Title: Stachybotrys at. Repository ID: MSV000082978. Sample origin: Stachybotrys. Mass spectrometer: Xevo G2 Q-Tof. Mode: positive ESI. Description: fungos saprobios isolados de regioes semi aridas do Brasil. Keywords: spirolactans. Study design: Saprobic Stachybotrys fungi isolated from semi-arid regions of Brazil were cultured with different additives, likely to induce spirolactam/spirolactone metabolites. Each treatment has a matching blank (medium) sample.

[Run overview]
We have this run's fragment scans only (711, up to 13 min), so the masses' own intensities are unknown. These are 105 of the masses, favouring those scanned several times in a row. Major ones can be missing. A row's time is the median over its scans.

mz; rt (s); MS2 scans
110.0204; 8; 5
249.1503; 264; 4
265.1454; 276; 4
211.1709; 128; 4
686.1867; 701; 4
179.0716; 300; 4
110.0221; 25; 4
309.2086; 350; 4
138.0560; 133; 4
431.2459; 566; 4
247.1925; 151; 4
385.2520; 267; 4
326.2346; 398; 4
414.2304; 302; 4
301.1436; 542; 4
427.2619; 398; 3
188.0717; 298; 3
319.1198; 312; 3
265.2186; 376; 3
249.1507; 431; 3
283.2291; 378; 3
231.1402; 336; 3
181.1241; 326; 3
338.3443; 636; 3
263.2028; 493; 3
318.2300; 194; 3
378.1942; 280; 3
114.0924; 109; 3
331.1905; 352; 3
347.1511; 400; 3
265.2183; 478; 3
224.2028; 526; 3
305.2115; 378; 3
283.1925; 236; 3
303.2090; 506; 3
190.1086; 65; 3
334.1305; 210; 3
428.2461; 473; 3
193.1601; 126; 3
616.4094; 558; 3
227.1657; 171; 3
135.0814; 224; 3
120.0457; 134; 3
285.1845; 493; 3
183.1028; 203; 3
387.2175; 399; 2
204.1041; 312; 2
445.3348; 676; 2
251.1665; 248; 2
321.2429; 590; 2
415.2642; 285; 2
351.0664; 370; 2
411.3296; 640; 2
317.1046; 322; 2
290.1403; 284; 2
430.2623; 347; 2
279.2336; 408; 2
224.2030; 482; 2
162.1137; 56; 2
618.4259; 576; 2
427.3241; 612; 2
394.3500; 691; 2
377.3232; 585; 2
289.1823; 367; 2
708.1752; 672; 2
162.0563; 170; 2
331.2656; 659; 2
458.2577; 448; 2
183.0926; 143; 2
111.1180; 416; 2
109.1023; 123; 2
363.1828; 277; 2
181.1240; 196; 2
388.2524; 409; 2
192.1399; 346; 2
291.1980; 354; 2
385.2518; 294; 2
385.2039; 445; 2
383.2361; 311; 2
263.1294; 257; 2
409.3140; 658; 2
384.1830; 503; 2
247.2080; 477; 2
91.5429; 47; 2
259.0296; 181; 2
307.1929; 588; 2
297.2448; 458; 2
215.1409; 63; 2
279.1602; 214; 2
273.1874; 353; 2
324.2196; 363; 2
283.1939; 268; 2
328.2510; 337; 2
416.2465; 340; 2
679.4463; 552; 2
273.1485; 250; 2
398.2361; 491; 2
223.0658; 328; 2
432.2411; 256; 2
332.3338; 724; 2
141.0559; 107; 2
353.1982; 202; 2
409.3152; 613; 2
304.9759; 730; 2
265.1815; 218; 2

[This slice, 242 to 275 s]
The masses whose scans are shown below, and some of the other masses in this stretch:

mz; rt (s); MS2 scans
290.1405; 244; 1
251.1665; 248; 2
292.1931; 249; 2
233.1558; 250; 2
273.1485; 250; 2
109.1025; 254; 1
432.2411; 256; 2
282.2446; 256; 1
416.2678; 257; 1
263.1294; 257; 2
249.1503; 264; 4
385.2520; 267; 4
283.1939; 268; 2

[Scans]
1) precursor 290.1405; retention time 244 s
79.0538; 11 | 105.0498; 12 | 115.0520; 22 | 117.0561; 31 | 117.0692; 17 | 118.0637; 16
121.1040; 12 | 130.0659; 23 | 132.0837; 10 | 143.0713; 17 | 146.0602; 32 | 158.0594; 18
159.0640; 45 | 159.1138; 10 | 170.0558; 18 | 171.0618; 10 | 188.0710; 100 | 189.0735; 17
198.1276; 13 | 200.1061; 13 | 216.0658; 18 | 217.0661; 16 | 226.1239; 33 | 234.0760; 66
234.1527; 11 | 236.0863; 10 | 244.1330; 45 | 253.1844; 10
Ion C16H20NO4+, likely [M+H]+ of C16H19NO4; structure open. Estimated probability 0.93.
Peaks:
- 79.0538: C6H7+
- 117.0561: C8H7N+•
- 117.0692: C9H9+
- 130.0659: C9H8N+
- 146.0602: C9H8NO+
- 158.0594: C10H8NO+
- 159.0640: C7H11O4+
- 170.0558: C8H10O4+•
- 188.0710: C11H10NO2+
- 198.1276: C14H16N+ loss of C2H4O4
- 200.1061: C13H14NO+ loss of C3H6O3
- 216.0658: C12H10NO3+ loss of C4H10O
- 234.0760: C12H12NO4+ loss of C4H8
- 244.1330: C15H18NO2+ loss of CH2O2
Possible structures for C16H19NO4 [M+H]+ (probability):
- CC(C)=CCc1cc2[nH]cc(CC(O)C(=O)O)c2cc1O (in silico) (0.07)
- CC(C)=CCc1c(O)ccc2[nH]cc(CC(O)C(=O)O)c12 (in silico) (0.03)
- not listed (0.90)

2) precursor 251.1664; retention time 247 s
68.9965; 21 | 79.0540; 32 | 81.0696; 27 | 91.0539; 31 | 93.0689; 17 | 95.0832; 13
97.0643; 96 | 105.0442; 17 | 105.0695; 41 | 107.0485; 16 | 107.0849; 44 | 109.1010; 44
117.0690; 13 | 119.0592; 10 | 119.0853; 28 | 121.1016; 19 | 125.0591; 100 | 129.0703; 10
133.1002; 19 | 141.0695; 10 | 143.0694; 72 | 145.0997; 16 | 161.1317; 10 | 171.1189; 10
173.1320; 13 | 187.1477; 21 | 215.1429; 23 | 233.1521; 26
Ion formula C15H23O3+; adduct and structure open. Estimated probability 1.00.
Peaks:
- 68.9965: C3HO2+
- 79.0540: C6H7+
- 81.0696: C6H9+
- 91.0539: C7H7+
- 93.0689: C7H9+
- 97.0643: C6H9O+
- 105.0695: C8H9+
- 107.0485: C7H7O+
- 107.0849: C8H11+
- 109.1010: C8H13+
- 117.0690: C9H9+
- 119.0853: C9H11+
- 121.1016: C9H13+
- 125.0591: C7H9O2+
- 129.0703: C10H9+
- 133.1002: C10H13+
- 143.0694: C7H11O3+
- 161.1317: C12H17+ loss of C3H6O3
- 173.1320: C13H17+ loss of C2H6O3
- 187.1477: C14H19+ loss of CH2O2 + H2O
- 215.1429: C15H19O+ loss of 2 H2O
- 233.1521: C15H21O2+ loss of H2O

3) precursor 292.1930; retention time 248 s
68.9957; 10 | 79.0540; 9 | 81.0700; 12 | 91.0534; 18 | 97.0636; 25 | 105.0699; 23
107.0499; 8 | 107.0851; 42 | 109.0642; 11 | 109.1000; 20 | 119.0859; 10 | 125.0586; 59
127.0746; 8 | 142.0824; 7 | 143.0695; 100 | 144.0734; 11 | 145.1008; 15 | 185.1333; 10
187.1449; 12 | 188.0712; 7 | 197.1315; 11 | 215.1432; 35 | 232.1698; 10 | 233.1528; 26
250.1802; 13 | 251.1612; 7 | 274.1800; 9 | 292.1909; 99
Ion formula C17H26NO3+; adduct and structure open. Estimated probability 0.99.
Peaks:
- 79.0540: C6H7+
- 81.0700: C6H9+
- 91.0534: C7H7+
- 97.0636: C6H9O+
- 105.0699: C8H9+
- 107.0499: C7H7O+
- 107.0851: C8H11+
- 109.0642: C7H9O+
- 109.1000: C8H13+
- 119.0859: C9H11+
- 125.0586: C7H9O2+
- 127.0746: C7H11O2+
- 143.0695: C7H11O3+
- 145.1008: C11H13+
- 185.1333: C14H17+
- 197.1315: C15H17+
- 215.1432: C15H19O+ loss of C2H7NO2
- 232.1698: C15H22NO+ loss of C2H4O2
- 233.1528: C15H21O2+ loss of C2H5NO
- 250.1802: C15H24NO2+ loss of C2H2O
- 274.1800: C17H24NO2+ loss of H2O
- 292.1909: C17H26NO3+ (precursor)

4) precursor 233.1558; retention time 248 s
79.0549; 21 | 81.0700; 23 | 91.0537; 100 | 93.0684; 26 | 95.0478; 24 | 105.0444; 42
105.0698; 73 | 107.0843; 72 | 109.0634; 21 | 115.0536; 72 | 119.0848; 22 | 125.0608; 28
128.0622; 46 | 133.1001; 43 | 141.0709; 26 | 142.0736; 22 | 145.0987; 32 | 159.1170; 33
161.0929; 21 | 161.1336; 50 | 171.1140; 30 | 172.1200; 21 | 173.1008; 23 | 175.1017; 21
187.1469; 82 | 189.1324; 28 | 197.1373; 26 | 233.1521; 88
Ion formula C15H21O2+; adduct and structure open.

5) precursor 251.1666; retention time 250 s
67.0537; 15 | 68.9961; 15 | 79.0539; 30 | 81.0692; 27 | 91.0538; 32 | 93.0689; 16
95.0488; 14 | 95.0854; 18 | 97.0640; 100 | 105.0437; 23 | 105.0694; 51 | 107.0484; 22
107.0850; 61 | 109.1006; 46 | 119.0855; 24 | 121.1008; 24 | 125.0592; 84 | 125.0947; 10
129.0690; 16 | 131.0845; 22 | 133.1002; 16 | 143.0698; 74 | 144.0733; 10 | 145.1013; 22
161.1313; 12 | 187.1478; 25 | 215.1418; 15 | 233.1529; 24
Ion formula C15H23O3+; adduct and structure open. Estimated probability 1.00.
Peaks:
- 67.0537: C5H7+
- 68.9961: C3HO2+
- 79.0539: C6H7+
- 81.0692: C6H9+
- 91.0538: C7H7+
- 93.0689: C7H9+
- 95.0488: C6H7O+
- 95.0854: C7H11+
- 97.0640: C6H9O+
- 105.0694: C8H9+
- 107.0484: C7H7O+
- 107.0850: C8H11+
- 109.1006: C8H13+
- 119.0855: C9H11+
- 121.1008: C9H13+
- 125.0592: C7H9O2+
- 125.0947: C8H13O+
- 129.0690: C10H9+
- 131.0845: C10H11+
- 133.1002: C10H13+
- 143.0698: C7H11O3+
- 145.1013: C11H13+
- 161.1313: C12H17+ loss of C3H6O3
- 187.1478: C14H19+ loss of CH2O2 + H2O
- 215.1418: C15H19O+ loss of 2 H2O
- 233.1529: C15H21O2+ loss of H2O

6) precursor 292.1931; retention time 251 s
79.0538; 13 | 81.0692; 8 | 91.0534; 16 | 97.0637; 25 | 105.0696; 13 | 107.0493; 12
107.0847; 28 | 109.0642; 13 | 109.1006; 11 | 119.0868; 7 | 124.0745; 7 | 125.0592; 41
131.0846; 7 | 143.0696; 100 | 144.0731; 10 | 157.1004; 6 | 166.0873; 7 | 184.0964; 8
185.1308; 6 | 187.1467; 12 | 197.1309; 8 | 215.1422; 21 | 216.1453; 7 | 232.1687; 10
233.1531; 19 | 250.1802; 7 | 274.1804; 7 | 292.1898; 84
Ion formula C17H26NO3+; adduct and structure open. Estimated probability 0.99.
Peaks:
- 79.0538: C6H7+
- 81.0692: C6H9+
- 91.0534: C7H7+
- 97.0637: C6H9O+
- 105.0696: C8H9+
- 107.0493: C7H7O+
- 107.0847: C8H11+
- 109.0642: C7H9O+
- 109.1006: C8H13+
- 124.0745: C7H10NO+
- 125.0592: C7H9O2+
- 131.0846: C10H11+
- 143.0696: C7H11O3+
- 157.1004: C12H13+
- 184.0964: C9H14NO3+
- 185.1308: C14H17+
- 187.1467: C14H19+
- 197.1309: C15H17+
- 215.1422: C15H19O+ loss of C2H7NO2
- 232.1687: C15H22NO+ loss of C2H4O2
- 233.1531: C15H21O2+ loss of C2H5NO
- 250.1802: C15H24NO2+ loss of C2H2O
- 274.1804: C17H24NO2+ loss of H2O
- 292.1898: C17H26NO3+ (precursor)

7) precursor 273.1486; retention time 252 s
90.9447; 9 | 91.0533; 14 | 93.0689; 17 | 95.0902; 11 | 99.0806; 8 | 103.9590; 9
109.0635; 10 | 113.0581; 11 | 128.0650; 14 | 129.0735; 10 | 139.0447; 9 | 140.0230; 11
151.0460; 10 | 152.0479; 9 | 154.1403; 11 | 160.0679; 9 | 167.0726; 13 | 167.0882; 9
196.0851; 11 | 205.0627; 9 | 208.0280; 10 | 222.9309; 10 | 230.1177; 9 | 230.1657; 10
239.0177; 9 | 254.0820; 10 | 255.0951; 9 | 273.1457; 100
Best ion formula, uncertain: C15H22NaO3+.

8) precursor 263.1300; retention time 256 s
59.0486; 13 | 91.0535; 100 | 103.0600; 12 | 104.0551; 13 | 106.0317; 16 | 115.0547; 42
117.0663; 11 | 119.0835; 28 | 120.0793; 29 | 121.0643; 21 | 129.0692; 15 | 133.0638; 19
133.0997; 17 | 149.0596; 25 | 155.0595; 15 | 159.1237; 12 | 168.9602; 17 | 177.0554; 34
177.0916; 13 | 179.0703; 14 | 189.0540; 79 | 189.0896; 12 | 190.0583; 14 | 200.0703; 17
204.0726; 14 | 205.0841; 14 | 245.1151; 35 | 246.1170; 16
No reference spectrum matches. Ranked ion formulas (unconfirmed): C15H19O4+ 0.73. Assuming C15H19O4+: assigned ions: 245.1151 C15H17O3+, 205.0841 C12H13O3+, 189.0896 C12H13O2+, 189.0540 C11H9O3+, 179.0703 C10H11O3+, 177.0916 C11H13O2+, 177.0554 C10H9O3+, 149.0596 C9H9O2+, 133.0638 C9H9O+, 129.0692 C10H9+, 121.0643 C8H9O+, 115.0547 C9H7+, 91.0535 C7H7+, 59.0486 C3H7O+.

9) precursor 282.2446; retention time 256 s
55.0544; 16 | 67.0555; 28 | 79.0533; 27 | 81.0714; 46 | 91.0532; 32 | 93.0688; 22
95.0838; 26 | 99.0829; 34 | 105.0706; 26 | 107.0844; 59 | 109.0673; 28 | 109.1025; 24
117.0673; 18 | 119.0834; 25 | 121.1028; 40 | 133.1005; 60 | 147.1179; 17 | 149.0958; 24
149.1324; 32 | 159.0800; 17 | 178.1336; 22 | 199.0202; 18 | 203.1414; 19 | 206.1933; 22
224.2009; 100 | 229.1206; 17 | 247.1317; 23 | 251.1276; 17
Best ion formula, uncertain: C17H32NO2+.

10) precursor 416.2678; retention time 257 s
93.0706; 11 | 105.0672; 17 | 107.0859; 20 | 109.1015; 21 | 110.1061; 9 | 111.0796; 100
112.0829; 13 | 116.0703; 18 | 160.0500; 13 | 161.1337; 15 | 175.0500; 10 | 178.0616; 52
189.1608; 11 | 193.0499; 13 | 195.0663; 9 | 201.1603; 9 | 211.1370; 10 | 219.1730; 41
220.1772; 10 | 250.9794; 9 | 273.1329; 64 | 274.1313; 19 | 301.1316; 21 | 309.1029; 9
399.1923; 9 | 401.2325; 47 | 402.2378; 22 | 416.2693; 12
Best ion formula, uncertain: C21H38NO7+. Estimated probability 0.58.
Peaks:
- 93.0706: C7H9+
- 107.0859: C8H11+
- 109.1015: C8H13+
- 111.0796: C7H11O+
- 178.0616: C10H10O3+•
- 193.0499: C10H9O4+
- 219.1730: C15H23O+
- 273.1329: C13H21O6+

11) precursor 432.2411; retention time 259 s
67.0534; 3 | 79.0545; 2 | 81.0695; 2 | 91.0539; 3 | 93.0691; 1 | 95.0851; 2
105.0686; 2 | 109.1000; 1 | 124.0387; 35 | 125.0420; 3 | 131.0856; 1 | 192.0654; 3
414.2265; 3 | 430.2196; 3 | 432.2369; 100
Best ion formula, uncertain: C24H34NO6+. Estimated probability 0.51.
Peaks:
- 67.0534: C5H7+
- 79.0545: C6H7+
- 81.0695: C6H9+
- 91.0539: C7H7+
- 93.0691: C7H9+
- 95.0851: C7H11+
- 105.0686: C8H9+
- 124.0387: C6H6NO2+
- 192.0654: C10H10NO3+
- 414.2265: C24H32NO5+ loss of H2O
- 432.2369: C24H34NO6+ (precursor)

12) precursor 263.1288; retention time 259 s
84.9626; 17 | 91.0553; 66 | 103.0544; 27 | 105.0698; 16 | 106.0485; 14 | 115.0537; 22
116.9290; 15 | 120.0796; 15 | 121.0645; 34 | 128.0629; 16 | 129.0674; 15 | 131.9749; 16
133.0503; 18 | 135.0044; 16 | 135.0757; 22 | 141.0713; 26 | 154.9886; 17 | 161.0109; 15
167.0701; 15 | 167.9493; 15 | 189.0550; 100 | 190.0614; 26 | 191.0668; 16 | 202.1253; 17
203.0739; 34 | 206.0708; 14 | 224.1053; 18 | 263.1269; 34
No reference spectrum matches. No formula scored well. By mass alone: 115.0537 C9H7+, 105.0698 C8H9+, 103.0544 C8H7+.

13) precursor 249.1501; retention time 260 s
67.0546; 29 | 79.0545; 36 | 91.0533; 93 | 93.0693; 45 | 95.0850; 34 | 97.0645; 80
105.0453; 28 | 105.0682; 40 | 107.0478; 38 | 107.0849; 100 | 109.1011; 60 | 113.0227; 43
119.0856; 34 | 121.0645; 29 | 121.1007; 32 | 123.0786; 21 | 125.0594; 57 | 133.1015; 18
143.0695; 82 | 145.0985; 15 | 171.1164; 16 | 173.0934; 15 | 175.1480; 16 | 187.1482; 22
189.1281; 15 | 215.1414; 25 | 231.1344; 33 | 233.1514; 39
Ion formula C15H21O3+; adduct and structure open. Estimated probability 0.98.
Peaks:
- 67.0546: C5H7+
- 79.0545: C6H7+
- 91.0533: C7H7+
- 93.0693: C7H9+
- 95.0850: C7H11+
- 97.0645: C6H9O+
- 107.0849: C8H11+
- 109.1011: C8H13+
- 113.0227: C5H5O3+
- 119.0856: C9H11+
- 121.0645: C8H9O+
- 121.1007: C9H13+
- 125.0594: C7H9O2+
- 133.1015: C10H13+
- 143.0695: C7H11O3+
- 171.1164: C13H15+ loss of C2H6O3
- 175.1480: C13H19+ loss of C2H2O3
- 187.1482: C14H19+ loss of CH2O3
- 189.1281: C13H17O+ loss of C2H4O2

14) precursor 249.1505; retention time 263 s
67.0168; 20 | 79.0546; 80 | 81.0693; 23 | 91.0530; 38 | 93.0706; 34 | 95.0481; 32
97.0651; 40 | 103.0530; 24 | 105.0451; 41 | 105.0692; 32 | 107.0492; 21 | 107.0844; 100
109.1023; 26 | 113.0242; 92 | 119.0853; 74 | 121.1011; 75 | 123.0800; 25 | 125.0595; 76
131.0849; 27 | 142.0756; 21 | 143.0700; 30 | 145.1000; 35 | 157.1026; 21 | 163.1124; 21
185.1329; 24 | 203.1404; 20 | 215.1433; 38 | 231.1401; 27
Ion formula C15H21O3+; adduct and structure open. Estimated probability 1.00.
Peaks:
- 67.0168: C4H3O+
- 79.0546: C6H7+
- 81.0693: C6H9+
- 91.0530: C7H7+
- 93.0706: C7H9+
- 95.0481: C6H7O+
- 97.0651: C6H9O+
- 103.0530: C8H7+
- 105.0692: C8H9+
- 107.0492: C7H7O+
- 107.0844: C8H11+
- 119.0853: C9H11+
- 121.1011: C9H13+
- 123.0800: C8H11O+
- 125.0595: C7H9O2+
- 131.0849: C10H11+
- 143.0700: C7H11O3+
- 145.1000: C11H13+
- 163.1124: C11H15O+ loss of C4H6O2
- 185.1329: C14H17+ loss of CH2O2 + H2O

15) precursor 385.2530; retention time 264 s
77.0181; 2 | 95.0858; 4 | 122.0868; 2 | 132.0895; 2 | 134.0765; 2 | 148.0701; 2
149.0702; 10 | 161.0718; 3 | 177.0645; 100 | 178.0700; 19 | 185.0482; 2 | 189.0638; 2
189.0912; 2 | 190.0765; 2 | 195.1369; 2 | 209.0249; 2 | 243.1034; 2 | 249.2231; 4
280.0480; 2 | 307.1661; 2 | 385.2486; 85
Ion C23H33N2O3+, likely [M+H]+ of C23H32N2O3; structure open. Estimated probability 0.93.
Peaks:
- 95.0858: C7H11+
- 149.0702: C8H9N2O+
- 177.0645: C9H9N2O2+
- 385.2486: C23H33N2O3+ (precursor)
Possible structures for C23H32N2O3 [M+H]+ (probability):
- CC1CCC2C(C)(C)C(O)CCC2(C)C12Cc1c(O)cc3c(c1O2)C(N)=NC3 (0.12)
- CC1CCC2C(C)(C)C(O)CCC2(C)C12Cc1c(O)cc3c(c1O2)CNC3=N (0.05)
- not listed (0.83)

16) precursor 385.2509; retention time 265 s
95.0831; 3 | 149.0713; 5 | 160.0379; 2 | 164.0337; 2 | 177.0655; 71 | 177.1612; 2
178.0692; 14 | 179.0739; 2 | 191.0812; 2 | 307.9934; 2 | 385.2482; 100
Ion C23H33N2O3+, likely [M+H]+ of C23H32N2O3; structure open. Estimated probability 0.94.
Peaks:
- 149.0713: C8H9N2O+
- 177.0655: C9H9N2O2+
- 385.2482: C23H33N2O3+ (precursor)
Possible structures for C23H32N2O3 [M+H]+ (probability):
- CC1CCC2C(C)(C)C(O)CCC2(C)C12Cc1c(O)cc3c(c1O2)C(N)=NC3 (0.12)
- CC1CCC2C(C)(C)C(O)CCC2(C)C12Cc1c(O)cc3c(c1O2)CNC3=N (0.05)
- not listed (0.83)

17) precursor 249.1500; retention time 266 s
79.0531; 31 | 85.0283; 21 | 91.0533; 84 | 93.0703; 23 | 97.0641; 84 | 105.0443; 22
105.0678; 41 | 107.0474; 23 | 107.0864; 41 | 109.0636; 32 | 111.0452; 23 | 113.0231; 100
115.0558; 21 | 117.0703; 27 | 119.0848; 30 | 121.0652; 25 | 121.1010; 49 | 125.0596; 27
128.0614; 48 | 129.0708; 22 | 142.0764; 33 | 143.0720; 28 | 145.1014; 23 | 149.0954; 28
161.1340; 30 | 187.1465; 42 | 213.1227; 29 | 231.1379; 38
Ion formula C15H21O3+; adduct and structure open. Estimated probability 0.99.
Peaks:
- 79.0531: C6H7+
- 85.0283: C4H5O2+
- 91.0533: C7H7+
- 93.0703: C7H9+
- 97.0641: C6H9O+
- 109.0636: C7H9O+
- 113.0231: C5H5O3+
- 117.0703: C9H9+
- 119.0848: C9H11+
- 121.0652: C8H9O+
- 121.1010: C9H13+
- 125.0596: C7H9O2+
- 128.0614: C10H8+•
- 142.0764: C11H10+•
- 145.1014: C11H13+
- 149.0954: C10H13O+
- 187.1465: C14H19+ loss of CH2O3
- 231.1379: C15H19O2+ loss of H2O

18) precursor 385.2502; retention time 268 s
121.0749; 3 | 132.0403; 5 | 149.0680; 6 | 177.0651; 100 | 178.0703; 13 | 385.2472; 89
Ion C23H33N2O3+, likely [M+H]+ of C23H32N2O3; structure open. Estimated probability 0.96. Likely class: Isoindoles and derivatives.
Peaks:
- 177.0651: C9H9N2O2+
- 385.2472: C23H33N2O3+ (precursor)
Possible structures for C23H32N2O3 [M+H]+ (probability):
- CC1CCC2C(C)(C)C(O)CCC2(C)C12Cc1c(O)cc3c(c1O2)C(N)=NC3 (0.12)
- CC1CCC2C(C)(C)C(O)CCC2(C)C12Cc1c(O)cc3c(c1O2)CNC3=N (0.05)
- not listed (0.83)

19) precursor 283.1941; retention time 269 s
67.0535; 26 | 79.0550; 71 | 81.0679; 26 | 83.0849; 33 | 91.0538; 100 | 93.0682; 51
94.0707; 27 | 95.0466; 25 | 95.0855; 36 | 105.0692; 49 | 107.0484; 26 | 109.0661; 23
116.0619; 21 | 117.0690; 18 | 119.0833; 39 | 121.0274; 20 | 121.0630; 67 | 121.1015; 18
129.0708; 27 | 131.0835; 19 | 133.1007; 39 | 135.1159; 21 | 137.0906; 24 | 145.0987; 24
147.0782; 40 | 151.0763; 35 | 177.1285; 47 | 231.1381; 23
Best ion formula, uncertain: C16H27O4+. A better scan would help confirm this.

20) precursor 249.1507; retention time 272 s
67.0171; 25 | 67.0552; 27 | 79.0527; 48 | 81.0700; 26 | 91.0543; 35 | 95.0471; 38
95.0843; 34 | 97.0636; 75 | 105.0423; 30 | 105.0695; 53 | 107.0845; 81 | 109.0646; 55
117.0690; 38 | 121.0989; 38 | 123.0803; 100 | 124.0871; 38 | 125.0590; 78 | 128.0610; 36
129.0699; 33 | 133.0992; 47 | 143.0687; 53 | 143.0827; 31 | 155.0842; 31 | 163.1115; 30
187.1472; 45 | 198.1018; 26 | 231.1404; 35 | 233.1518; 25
Ion formula C15H21O3+; adduct and structure open. Estimated probability 1.00.
Peaks:
- 67.0171: C4H3O+
- 81.0700: C6H9+
- 91.0543: C7H7+
- 95.0843: C7H11+
- 97.0636: C6H9O+
- 105.0695: C8H9+
- 107.0845: C8H11+
- 109.0646: C7H9O+
- 117.0690: C9H9+
- 123.0803: C8H11O+
- 125.0590: C7H9O2+
- 128.0610: C10H8+•
- 129.0699: C10H9+
- 155.0842: C12H11+
- 163.1115: C11H15O+ loss of C4H6O2
- 187.1472: C14H19+ loss of CH2O3

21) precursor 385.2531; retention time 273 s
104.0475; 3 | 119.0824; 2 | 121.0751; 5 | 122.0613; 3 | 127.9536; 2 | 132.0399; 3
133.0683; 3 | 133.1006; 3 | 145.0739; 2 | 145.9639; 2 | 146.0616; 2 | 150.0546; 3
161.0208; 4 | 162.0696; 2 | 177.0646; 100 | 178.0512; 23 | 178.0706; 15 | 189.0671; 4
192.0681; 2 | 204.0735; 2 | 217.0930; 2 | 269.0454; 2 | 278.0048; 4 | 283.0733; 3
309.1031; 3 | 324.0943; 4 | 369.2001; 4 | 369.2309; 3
Ion C23H33N2O3+, likely [M+H]+ of C23H32N2O3; structure open. Estimated probability 0.84.
Peaks:
- 121.0751: C7H9N2+
- 177.0646: C9H9N2O2+

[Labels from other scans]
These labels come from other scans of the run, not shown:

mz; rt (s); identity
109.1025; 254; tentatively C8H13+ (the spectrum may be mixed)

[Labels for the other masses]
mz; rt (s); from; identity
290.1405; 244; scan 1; probably C16H19NO4 [M+H]+
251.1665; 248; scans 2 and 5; C15H23O3+
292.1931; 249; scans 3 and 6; C17H26NO3+
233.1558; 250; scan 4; probably C15H21O2+
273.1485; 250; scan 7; tentatively C15H22NaO3+
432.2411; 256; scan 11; tentatively C24H34NO6+
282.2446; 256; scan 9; tentatively C17H32NO2+
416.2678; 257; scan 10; tentatively C21H38NO7+
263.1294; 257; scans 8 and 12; unassigned
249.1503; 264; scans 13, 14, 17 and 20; C15H21O3+
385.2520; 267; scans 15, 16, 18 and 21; probably C23H32N2O3 [M+H]+
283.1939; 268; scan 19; tentatively C16H27O4+